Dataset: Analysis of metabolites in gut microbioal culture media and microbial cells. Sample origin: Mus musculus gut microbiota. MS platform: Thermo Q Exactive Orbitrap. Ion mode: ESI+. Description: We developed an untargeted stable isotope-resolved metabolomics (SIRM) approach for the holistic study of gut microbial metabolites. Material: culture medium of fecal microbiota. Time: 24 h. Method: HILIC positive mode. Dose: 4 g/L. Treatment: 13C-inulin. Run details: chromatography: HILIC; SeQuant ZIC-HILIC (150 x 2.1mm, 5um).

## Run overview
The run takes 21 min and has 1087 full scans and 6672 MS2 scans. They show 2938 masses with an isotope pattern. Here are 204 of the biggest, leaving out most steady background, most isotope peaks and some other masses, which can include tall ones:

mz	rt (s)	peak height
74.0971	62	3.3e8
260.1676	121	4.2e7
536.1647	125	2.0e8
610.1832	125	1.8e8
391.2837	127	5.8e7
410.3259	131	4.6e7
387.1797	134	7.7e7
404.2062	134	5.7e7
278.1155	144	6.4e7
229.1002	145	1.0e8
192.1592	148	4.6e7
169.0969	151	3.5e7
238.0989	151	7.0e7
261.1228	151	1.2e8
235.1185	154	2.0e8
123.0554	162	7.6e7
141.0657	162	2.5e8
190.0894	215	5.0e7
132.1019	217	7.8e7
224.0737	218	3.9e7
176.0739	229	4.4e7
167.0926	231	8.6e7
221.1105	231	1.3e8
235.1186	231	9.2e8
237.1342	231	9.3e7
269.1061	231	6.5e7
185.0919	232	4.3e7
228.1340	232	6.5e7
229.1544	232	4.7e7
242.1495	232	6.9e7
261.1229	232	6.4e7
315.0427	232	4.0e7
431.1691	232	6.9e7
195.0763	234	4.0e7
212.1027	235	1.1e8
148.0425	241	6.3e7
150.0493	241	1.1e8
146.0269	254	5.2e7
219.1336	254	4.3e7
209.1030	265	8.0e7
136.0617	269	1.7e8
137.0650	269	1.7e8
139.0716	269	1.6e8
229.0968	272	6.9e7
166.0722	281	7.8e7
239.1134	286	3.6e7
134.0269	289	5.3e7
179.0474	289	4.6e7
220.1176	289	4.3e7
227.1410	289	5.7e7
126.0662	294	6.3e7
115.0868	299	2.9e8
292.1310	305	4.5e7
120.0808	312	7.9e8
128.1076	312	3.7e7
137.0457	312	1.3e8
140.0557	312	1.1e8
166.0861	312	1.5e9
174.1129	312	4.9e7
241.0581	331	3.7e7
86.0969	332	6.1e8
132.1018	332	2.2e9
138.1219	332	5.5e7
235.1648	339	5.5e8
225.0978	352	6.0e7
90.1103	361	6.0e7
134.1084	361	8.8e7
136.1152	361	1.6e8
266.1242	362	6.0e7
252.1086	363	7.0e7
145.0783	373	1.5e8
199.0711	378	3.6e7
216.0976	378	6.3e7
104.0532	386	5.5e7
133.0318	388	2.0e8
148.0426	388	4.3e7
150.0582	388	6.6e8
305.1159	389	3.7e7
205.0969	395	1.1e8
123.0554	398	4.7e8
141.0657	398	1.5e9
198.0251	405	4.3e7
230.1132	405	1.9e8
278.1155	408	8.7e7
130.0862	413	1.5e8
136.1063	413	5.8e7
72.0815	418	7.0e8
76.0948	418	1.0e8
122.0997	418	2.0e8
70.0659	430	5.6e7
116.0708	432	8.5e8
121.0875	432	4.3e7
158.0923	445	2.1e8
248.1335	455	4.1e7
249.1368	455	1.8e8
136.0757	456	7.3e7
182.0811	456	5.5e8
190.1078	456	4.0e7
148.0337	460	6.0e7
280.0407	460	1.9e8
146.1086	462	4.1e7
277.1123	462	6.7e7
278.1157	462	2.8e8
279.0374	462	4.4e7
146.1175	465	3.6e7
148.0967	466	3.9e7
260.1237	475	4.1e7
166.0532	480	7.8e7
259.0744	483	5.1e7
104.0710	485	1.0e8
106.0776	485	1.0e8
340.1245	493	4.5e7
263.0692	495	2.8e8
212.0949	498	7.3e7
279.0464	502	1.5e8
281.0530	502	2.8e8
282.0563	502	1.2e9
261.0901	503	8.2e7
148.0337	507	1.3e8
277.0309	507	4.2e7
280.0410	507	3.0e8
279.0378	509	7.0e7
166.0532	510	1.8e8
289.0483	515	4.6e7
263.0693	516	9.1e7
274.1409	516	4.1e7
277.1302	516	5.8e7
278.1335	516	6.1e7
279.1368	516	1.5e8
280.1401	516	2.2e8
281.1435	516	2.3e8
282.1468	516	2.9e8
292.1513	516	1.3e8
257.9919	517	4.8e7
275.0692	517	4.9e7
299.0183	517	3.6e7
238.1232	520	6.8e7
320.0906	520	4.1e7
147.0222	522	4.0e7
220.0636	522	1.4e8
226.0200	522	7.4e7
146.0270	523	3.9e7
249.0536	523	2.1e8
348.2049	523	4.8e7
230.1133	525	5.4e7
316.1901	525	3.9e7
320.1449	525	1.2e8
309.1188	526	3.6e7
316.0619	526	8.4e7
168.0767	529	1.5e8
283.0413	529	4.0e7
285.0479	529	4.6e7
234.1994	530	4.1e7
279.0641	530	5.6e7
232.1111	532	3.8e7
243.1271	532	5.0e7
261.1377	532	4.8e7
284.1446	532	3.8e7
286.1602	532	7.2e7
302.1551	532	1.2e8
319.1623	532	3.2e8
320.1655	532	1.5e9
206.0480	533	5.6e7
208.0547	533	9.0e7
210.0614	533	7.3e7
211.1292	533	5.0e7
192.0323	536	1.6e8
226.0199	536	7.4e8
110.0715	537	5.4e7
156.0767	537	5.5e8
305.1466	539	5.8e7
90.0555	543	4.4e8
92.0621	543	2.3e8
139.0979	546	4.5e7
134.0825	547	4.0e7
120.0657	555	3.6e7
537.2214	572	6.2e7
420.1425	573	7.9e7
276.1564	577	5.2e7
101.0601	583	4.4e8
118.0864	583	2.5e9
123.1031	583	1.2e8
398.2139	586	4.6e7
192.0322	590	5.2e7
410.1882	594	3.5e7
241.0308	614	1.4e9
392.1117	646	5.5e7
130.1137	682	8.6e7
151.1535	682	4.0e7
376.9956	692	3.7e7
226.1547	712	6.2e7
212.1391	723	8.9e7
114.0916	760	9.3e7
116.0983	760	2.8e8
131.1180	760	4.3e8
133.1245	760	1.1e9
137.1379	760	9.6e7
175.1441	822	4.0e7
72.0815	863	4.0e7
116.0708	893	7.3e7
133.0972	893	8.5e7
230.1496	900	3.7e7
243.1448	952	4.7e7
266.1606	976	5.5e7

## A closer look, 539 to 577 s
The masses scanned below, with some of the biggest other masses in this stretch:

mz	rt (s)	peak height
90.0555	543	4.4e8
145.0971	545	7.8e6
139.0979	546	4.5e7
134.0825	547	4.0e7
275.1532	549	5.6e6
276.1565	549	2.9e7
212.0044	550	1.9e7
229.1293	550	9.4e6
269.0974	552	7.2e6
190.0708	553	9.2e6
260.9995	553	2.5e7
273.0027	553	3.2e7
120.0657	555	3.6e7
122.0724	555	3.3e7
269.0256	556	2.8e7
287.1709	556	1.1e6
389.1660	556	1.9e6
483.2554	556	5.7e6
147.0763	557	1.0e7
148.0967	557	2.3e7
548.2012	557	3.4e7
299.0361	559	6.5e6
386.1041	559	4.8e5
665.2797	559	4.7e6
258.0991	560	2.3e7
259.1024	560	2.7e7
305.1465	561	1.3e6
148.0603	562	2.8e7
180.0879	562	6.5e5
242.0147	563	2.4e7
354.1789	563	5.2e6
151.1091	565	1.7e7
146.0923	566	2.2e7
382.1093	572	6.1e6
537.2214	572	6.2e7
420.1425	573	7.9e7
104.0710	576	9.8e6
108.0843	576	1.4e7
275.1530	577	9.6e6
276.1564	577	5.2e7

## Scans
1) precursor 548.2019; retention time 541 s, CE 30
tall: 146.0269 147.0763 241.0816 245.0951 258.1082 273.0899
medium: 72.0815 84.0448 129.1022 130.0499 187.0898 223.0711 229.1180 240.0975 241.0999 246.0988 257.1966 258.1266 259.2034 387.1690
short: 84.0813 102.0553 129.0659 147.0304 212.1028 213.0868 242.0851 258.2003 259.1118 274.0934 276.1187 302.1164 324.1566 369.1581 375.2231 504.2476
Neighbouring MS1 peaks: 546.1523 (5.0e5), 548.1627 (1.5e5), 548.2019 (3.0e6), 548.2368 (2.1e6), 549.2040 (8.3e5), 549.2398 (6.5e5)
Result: C21H34N5O10S+; most likely C21H33N5O10S as [M+H]+. No structure assigned. This scan alone may not settle the call. Confidence 0.72.
Peak assignments:
- 324.1566: C15H22N3O5+
- 302.1164: C12H20N3O4S+
- 276.1187: C10H18N3O6+
- 273.0899: C11H17N2O4S+
- 259.2034: C13H27N2O3+
- 258.1266: C11H20N3O2S+
- 258.1082: C10H16N3O5+
- 257.1966: C12H25N4O2+
- 241.0816: C10H13N2O5+
- 240.0975: C10H14N3O4+
- 229.1180: C10H17N2O4+
- 223.0711: C10H11N2O4+
- 213.0868: C9H13N2O4+
- 187.0898: C8H15N2OS+
- 147.0763: C5H11N2O3+
- 146.0269: C5H8NO2S+
- 130.0499: C5H8NO3+
- 129.1022: C6H13N2O+
- 129.0659: C5H9N2O2+
- 102.0553: C4H8NO2+
- 84.0813: C5H10N+
- 84.0448: C4H6NO+
- 72.0815: C4H10N+

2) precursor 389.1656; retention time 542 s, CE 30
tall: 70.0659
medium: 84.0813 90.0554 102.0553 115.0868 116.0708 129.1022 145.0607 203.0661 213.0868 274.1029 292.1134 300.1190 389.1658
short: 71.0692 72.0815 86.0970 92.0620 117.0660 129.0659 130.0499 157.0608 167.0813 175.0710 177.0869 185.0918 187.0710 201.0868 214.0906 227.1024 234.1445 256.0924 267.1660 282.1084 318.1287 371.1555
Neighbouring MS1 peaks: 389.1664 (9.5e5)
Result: C15H25N4O8+; most likely C15H24N4O8 as [M+H]+. No structure assigned. Confidence 0.98.
Ranked candidates for C15H24N4O8 [M+H]+:
- CC(NC(=O)C(CO)NC(=O)C(CC(=O)O)NC(=O)C1CCCN1)C(=O)O (in silico), p=12%
- something else, p=88%
Peak assignments:
- 389.1658: precursor
- 371.1555: C15H23N4O7+ loss of H2O
- 300.1190: C12H18N3O6+ loss of C3H7NO2
- 292.1134: C10H18N3O7+ loss of C5H7NO
- 274.1029: C10H16N3O6+
- 227.1024: C10H15N2O4+
- 213.0868: C9H13N2O4+
- 203.0661: C7H11N2O5+
- 201.0868: C8H13N2O4+
- 187.0710: C7H11N2O4+
- 175.0710: C6H11N2O4+
- 167.0813: C8H11N2O2+
- 145.0607: C5H9N2O3+
- 130.0499: C5H8NO3+
- 129.1022: C6H13N2O+
- 129.0659: C5H9N2O2+
- 116.0708: C5H10NO2+
- 115.0868: C5H11N2O+
- 102.0553: C4H8NO2+
- 90.0554: C3H8NO2+
- 84.0813: C5H10N+
- 70.0659: C4H8N+

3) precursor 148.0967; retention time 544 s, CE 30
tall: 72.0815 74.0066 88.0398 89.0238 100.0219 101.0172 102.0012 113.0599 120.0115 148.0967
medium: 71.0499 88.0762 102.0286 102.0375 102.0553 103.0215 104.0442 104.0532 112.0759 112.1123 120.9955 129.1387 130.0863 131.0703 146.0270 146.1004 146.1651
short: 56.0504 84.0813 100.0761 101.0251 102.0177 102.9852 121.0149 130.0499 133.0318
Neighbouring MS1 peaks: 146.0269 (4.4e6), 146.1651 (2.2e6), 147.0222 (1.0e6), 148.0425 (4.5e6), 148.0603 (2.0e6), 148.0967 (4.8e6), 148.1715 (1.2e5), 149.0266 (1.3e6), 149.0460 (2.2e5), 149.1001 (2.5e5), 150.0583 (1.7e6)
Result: Ion formula C6H14NO3+; adduct and structure open. The spectrum may be mixed.

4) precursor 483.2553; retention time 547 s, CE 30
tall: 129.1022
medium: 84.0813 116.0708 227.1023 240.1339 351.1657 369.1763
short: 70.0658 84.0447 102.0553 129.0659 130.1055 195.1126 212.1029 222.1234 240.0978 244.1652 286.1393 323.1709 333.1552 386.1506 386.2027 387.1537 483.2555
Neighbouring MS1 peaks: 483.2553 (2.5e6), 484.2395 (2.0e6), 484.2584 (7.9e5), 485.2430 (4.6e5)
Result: C21H35N6O7+; most likely C21H34N6O7 as [M+H]+. No structure assigned. Confidence 0.94.
Ranked candidates for C21H34N6O7 [M+H]+:
- NCCCCC(NC(=O)C(CCC(N)=O)NC(=O)C1CCC(=O)N1)C(=O)N1CCCC1C(=O)O (in silico), p=20%
- something else, p=80%
Peak assignments:
- 483.2555: precursor
- 369.1763: C16H25N4O6+
- 351.1657: C16H23N4O5+
- 244.1652: C11H22N3O3+
- 240.1339: C11H18N3O3+
- 227.1023: C10H15N2O4+
- 222.1234: C11H16N3O2+
- 195.1126: C10H15N2O2+
- 129.1022: C6H13N2O+
- 129.0659: C5H9N2O2+
- 116.0708: C5H10NO2+
- 84.0813: C5H10N+

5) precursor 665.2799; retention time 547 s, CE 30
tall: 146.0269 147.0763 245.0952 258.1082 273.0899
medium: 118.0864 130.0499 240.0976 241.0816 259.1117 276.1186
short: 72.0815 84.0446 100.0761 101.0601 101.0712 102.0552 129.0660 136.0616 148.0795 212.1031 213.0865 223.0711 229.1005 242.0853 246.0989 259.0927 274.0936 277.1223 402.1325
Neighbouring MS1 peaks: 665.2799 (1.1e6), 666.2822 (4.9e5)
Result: Fragments with one fitting formula: 147.0763 C5H11N2O3+, 130.0499 C5H8NO3+, 118.0864 C5H12NO2+, 84.0446 C4H6NO+, 72.0815 C4H10N+.

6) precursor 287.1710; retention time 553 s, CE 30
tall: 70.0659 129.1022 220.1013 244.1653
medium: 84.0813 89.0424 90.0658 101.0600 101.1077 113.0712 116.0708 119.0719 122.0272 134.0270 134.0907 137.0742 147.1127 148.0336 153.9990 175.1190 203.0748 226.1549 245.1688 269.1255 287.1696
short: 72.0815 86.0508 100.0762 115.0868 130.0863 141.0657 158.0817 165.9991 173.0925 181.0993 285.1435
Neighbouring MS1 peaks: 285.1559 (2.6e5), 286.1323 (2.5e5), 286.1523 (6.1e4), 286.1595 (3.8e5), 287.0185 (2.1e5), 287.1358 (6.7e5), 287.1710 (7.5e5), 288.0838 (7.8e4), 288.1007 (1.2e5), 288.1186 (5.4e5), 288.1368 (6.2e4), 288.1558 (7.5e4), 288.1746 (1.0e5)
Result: Ion formula C12H23N4O4+; adduct and structure open. Confidence 0.91.
Ranked candidates for C12H22N4O4 [M+H]+:
- NCCCCC(NC(=O)C1CCCN1C(N)=O)C(=O)O (in silico), p=11%
- something else, p=89%
Peak assignments:
- 287.1696: precursor
- 244.1653: C11H22N3O3+ loss of HNCO
- 226.1549: C11H20N3O2+ loss of CH3NO2
- 175.1190: C6H15N4O2+
- 173.0925: C7H13N2O3+
- 158.0817: C7H12NO3+
- 147.1127: C6H15N2O2+
- 141.0657: C6H9N2O2+
- 130.0863: C6H12NO2+
- 129.1022: C6H13N2O+
- 116.0708: C5H10NO2+
- 115.0868: C5H11N2O+
- 113.0712: C5H9N2O+
- 101.1077: C5H13N2+
- 101.0600: C5H9O2+
- 100.0762: C5H10NO+
- 84.0813: C5H10N+
- 72.0815: C4H10N+
- 70.0659: C4H8N+

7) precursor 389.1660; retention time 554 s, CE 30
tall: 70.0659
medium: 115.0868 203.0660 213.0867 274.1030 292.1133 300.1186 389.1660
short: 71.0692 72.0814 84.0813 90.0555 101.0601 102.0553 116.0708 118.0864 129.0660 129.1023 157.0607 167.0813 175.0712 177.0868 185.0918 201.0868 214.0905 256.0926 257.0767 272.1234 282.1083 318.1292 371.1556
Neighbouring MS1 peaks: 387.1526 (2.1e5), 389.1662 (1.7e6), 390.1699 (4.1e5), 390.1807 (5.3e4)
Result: C15H25N4O8+; most likely C15H24N4O8 as [M+H]+. No structure assigned. Confidence 0.99.
Ranked candidates for C15H24N4O8 [M+H]+:
- CC(NC(=O)C(CO)NC(=O)C(CC(=O)O)NC(=O)C1CCCN1)C(=O)O (in silico), p=12%
- something else, p=88%
Peak assignments:
- 389.1660: precursor
- 371.1556: C15H23N4O7+ loss of H2O
- 300.1186: C12H18N3O6+ loss of C3H7NO2
- 292.1133: C10H18N3O7+ loss of C5H7NO
- 274.1030: C10H16N3O6+
- 213.0867: C9H13N2O4+
- 203.0660: C7H11N2O5+
- 201.0868: C8H13N2O4+
- 177.0868: C6H13N2O4+
- 175.0712: C6H11N2O4+
- 167.0813: C8H11N2O2+
- 157.0607: C6H9N2O3+
- 129.1023: C6H13N2O+
- 118.0864: C5H12NO2+
- 116.0708: C5H10NO2+
- 115.0868: C5H11N2O+
- 84.0813: C5H10N+
- 70.0659: C4H8N+

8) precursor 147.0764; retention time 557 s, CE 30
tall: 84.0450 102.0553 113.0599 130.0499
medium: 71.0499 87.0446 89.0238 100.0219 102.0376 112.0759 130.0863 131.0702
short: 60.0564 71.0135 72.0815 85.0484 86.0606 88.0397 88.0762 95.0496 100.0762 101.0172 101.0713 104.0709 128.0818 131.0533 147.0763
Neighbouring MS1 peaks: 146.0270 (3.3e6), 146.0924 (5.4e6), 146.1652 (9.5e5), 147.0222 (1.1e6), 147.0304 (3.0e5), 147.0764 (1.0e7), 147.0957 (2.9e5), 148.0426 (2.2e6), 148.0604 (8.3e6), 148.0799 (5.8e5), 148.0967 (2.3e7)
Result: Ion formula C5H11N2O3+; adduct and structure open. Confidence 1.00. Class: Carboxylic acids and derivatives.
Peak assignments:
- 147.0763: precursor
- 130.0499: C5H8NO3+ loss of NH3
- 104.0709: C4H10NO2+ loss of HNCO
- 102.0553: C4H8NO2+ loss of CH3NO
- 101.0713: C4H9N2O+ loss of CH2O2
- 89.0238: C3H5O3+ loss of C2H6N2
- 88.0762: C4H10NO+ loss of CHNO2
- 87.0446: C4H7O2+ loss of CH4N2O
- 86.0606: C4H8NO+ loss of CH3NO2
- 84.0450: C4H6NO+ loss of CH5NO2
- 72.0815: C4H10N+ loss of CHNO3
- 71.0499: C4H7O+ loss of CH4N2O2

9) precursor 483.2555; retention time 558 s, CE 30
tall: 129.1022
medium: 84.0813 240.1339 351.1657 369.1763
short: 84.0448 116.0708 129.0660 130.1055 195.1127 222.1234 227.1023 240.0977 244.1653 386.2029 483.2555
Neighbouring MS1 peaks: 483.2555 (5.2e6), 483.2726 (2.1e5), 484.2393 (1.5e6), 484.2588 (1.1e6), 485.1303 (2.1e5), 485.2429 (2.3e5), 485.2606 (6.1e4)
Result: C21H35N6O7+; most likely C21H34N6O7 as [M+H]+. No structure assigned. Confidence 0.96.
Ranked candidates for C21H34N6O7 [M+H]+:
- NCCCCC(NC(=O)C(CCC(N)=O)NC(=O)C1CCC(=O)N1)C(=O)N1CCCC1C(=O)O (in silico), p=20%
- something else, p=80%
Peak assignments:
- 483.2555: precursor
- 369.1763: C16H25N4O6+
- 351.1657: C16H23N4O5+
- 244.1653: C11H22N3O3+
- 240.1339: C11H18N3O3+
- 227.1023: C10H15N2O4+
- 129.1022: C6H13N2O+
- 116.0708: C5H10NO2+
- 84.0813: C5H10N+

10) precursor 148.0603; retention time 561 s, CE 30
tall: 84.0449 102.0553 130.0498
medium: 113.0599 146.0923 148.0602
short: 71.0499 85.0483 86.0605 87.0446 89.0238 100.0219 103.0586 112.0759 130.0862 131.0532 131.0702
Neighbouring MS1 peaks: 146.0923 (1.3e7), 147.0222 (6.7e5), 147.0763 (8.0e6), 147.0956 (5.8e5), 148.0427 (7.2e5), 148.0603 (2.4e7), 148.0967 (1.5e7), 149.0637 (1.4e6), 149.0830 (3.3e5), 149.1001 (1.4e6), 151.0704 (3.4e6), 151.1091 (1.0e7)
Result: C5H9NO4, seen as [M+H]+; assigned to glutamic acid, NC(CCC(=O)O)C(=O)O. Confidence 0.90. Class: Carboxylic acids and derivatives.
Ranked candidates for C5H9NO4 [M+H]+:
- glutamic acid, NC(CCC(=O)O)C(=O)O, p=90%
- something else, p=10%
Peak assignments:
- 148.0602: precursor
- 130.0498: C5H8NO3+ loss of H2O
- 102.0553: C4H8NO2+ loss of CH2O2
- 89.0238: C3H5O3+ loss of C2H5NO
- 87.0446: C4H7O2+ loss of CH3NO2
- 84.0449: C4H6NO+ loss of CH2O2 + H2O
- 71.0499: C4H7O+ loss of CH3NO3

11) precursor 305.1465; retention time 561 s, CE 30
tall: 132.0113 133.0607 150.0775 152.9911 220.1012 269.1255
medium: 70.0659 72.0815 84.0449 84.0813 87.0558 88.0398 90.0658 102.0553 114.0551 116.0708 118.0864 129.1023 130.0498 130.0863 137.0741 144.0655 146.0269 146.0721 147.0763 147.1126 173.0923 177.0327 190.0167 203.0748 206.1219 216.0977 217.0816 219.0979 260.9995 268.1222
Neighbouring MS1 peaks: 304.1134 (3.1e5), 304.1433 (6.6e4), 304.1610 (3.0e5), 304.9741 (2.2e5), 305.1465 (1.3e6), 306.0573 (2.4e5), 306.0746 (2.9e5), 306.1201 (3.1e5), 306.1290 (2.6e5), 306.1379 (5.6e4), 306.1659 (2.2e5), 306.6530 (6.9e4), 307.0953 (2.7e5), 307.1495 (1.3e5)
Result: Mass differences fit 2 H2O to 269.1255. Fragments with one fitting formula: 173.0923 C7H13N2O3+, 147.1126 C6H15N2O2+, 147.0763 C5H11N2O3+, 144.0655 C6H10NO3+, 130.0498 C5H8NO3+, 118.0864 C5H12NO2+, 116.0708 C5H10NO2+, 114.0551 C5H8NO2+, 102.0553 C4H8NO2+, 88.0398 C3H6NO2+, 87.0558 C3H7N2O+, 84.0813 C5H10N+, 84.0449 C4H6NO+, 72.0815 C4H10N+, 70.0659 C4H8N+. Often a marker: 84.0813 (lysine or pipecolate immonium), 84.0449 (glutamate or glutamine fragment), 70.0659 (proline immonium); isomers are possible.

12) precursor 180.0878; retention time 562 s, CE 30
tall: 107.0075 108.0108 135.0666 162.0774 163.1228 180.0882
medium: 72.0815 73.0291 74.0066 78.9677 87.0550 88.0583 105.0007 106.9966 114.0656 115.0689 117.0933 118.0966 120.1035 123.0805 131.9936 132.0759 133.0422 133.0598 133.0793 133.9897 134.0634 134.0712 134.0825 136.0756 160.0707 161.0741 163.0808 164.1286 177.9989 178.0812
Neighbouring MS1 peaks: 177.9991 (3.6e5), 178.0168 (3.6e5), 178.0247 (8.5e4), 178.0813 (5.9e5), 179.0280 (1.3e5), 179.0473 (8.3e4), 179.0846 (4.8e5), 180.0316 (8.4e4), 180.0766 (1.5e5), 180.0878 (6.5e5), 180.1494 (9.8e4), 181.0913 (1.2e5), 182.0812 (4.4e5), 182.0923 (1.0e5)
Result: Mass differences fit H2O to 162.0774, CH3NO to 135.0666, CH2O2 to 134.0825. Fragments with one fitting formula: 134.0712 C7H8N3+, 87.0550 C3H7N2O+, 73.0291 C3H5O2+, 72.0815 C4H10N+.

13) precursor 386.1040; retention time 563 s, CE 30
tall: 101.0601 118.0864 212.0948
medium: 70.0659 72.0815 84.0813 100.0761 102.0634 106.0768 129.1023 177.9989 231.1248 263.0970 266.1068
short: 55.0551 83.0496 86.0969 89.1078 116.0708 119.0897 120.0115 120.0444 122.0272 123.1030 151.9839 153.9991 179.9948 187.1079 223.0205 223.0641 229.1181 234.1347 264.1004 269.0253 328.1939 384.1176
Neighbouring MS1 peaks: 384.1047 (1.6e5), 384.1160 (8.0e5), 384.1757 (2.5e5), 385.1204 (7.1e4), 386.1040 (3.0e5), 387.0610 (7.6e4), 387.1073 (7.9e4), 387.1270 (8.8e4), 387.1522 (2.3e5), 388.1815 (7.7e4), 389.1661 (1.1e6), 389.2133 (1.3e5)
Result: Fragments with one fitting formula: 118.0864 C5H12NO2+, 101.0601 C5H9O2+, 100.0761 C5H10NO+, 86.0969 C5H12N+, 84.0813 C5H10N+, 72.0815 C4H10N+, 70.0659 C4H8N+. Often a marker: 70.0659 (proline immonium); isomers are possible.

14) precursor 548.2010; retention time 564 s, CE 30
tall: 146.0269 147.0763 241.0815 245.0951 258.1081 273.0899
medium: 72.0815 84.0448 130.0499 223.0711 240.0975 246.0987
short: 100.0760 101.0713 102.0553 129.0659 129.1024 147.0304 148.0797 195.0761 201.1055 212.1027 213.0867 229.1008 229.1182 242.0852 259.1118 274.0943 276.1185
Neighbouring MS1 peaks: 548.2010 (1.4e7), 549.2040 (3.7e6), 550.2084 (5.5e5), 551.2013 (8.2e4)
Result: Ion formula probably C21H34N5O10S+. Confidence 0.78.
Peak assignments:
- 273.0899: C11H17N2O4S+
- 258.1081: C10H16N3O5+
- 241.0815: C10H13N2O5+
- 240.0975: C10H14N3O4+
- 223.0711: C10H11N2O4+
- 213.0867: C9H13N2O4+
- 212.1027: C9H14N3O3+
- 147.0763: C5H11N2O3+
- 146.0269: C5H8NO2S+
- 130.0499: C5H8NO3+
- 129.0659: C5H9N2O2+
- 102.0553: C4H8NO2+
- 84.0448: C4H6NO+
- 72.0815: C4H10N+

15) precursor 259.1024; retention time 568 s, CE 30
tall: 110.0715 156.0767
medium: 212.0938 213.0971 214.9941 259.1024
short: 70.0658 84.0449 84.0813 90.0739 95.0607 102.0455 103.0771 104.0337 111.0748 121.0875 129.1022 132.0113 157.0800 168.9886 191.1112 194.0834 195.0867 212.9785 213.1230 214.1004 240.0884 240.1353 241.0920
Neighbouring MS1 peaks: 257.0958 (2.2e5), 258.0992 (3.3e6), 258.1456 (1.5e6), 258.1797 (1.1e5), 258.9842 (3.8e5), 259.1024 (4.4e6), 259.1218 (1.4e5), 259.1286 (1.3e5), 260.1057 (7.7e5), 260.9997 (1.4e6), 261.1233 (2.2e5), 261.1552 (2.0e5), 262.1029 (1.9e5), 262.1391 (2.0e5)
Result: Ranked ion formulas (unconfirmed): C9H15N4O5+, score 0.09. Mass differences fit CH2O2 to 213.0971. Fragments with one fitting formula: 156.0767 C6H10N3O2+, 110.0715 C5H8N3+. Often a marker: 110.0715 (histidine immonium); isomers are possible.

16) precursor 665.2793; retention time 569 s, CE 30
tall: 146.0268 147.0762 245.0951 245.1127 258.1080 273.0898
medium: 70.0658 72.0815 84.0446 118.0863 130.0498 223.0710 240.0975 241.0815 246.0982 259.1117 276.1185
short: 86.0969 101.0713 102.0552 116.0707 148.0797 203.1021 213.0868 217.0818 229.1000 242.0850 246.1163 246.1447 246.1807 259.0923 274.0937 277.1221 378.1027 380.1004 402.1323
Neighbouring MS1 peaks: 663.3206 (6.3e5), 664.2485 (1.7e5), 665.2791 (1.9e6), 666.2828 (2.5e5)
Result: Fragments with one fitting formula: 147.0762 C5H11N2O3+, 130.0498 C5H8NO3+, 118.0863 C5H12NO2+, 102.0552 C4H8NO2+, 84.0446 C4H6NO+, 72.0815 C4H10N+, 70.0658 C4H8N+. Often a marker: 70.0658 (proline immonium); isomers are possible.

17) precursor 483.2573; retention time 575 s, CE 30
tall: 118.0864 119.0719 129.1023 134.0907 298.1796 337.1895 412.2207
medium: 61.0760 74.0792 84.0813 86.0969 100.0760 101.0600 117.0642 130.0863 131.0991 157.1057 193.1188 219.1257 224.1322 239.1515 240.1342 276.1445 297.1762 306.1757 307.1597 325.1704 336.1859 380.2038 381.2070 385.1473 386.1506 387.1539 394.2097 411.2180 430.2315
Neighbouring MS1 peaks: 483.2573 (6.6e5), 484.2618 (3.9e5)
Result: Fragments with one fitting formula: 118.0864 C5H12NO2+, 101.0600 C5H9O2+, 100.0760 C5H10NO+, 86.0969 C5H12N+, 84.0813 C5H10N+, 61.0760 C2H9N2+. Often a marker: 84.0813 (lysine or pipecolate immonium); isomers are possible.

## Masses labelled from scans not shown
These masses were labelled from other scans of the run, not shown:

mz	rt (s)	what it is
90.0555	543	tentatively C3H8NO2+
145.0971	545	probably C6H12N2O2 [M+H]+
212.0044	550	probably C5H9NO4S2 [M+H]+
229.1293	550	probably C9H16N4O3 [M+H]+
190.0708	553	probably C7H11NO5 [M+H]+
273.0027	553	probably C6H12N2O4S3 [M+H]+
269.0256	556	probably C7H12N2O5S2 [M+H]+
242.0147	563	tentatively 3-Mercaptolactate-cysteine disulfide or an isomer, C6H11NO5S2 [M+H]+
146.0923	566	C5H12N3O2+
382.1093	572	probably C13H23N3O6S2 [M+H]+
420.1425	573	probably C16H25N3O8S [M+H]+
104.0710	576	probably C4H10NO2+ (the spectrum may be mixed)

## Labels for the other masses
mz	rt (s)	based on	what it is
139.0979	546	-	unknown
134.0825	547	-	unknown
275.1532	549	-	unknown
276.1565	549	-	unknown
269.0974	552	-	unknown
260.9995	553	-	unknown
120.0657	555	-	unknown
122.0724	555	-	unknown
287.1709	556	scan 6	C12H23N4O4+
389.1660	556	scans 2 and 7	probably C15H24N4O8 [M+H]+
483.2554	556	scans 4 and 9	probably C21H34N6O7 [M+H]+
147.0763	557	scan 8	C5H11N2O3+
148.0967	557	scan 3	probably C6H14NO3+ (the spectrum may be mixed)
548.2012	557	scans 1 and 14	probably C21H33N5O10S [M+H]+
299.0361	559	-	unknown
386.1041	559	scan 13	unknown
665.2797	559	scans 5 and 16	unknown
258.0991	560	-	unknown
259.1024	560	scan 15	unknown
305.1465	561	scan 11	unknown
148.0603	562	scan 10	glutamic acid, C5H9NO4 [M+H]+
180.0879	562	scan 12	unknown
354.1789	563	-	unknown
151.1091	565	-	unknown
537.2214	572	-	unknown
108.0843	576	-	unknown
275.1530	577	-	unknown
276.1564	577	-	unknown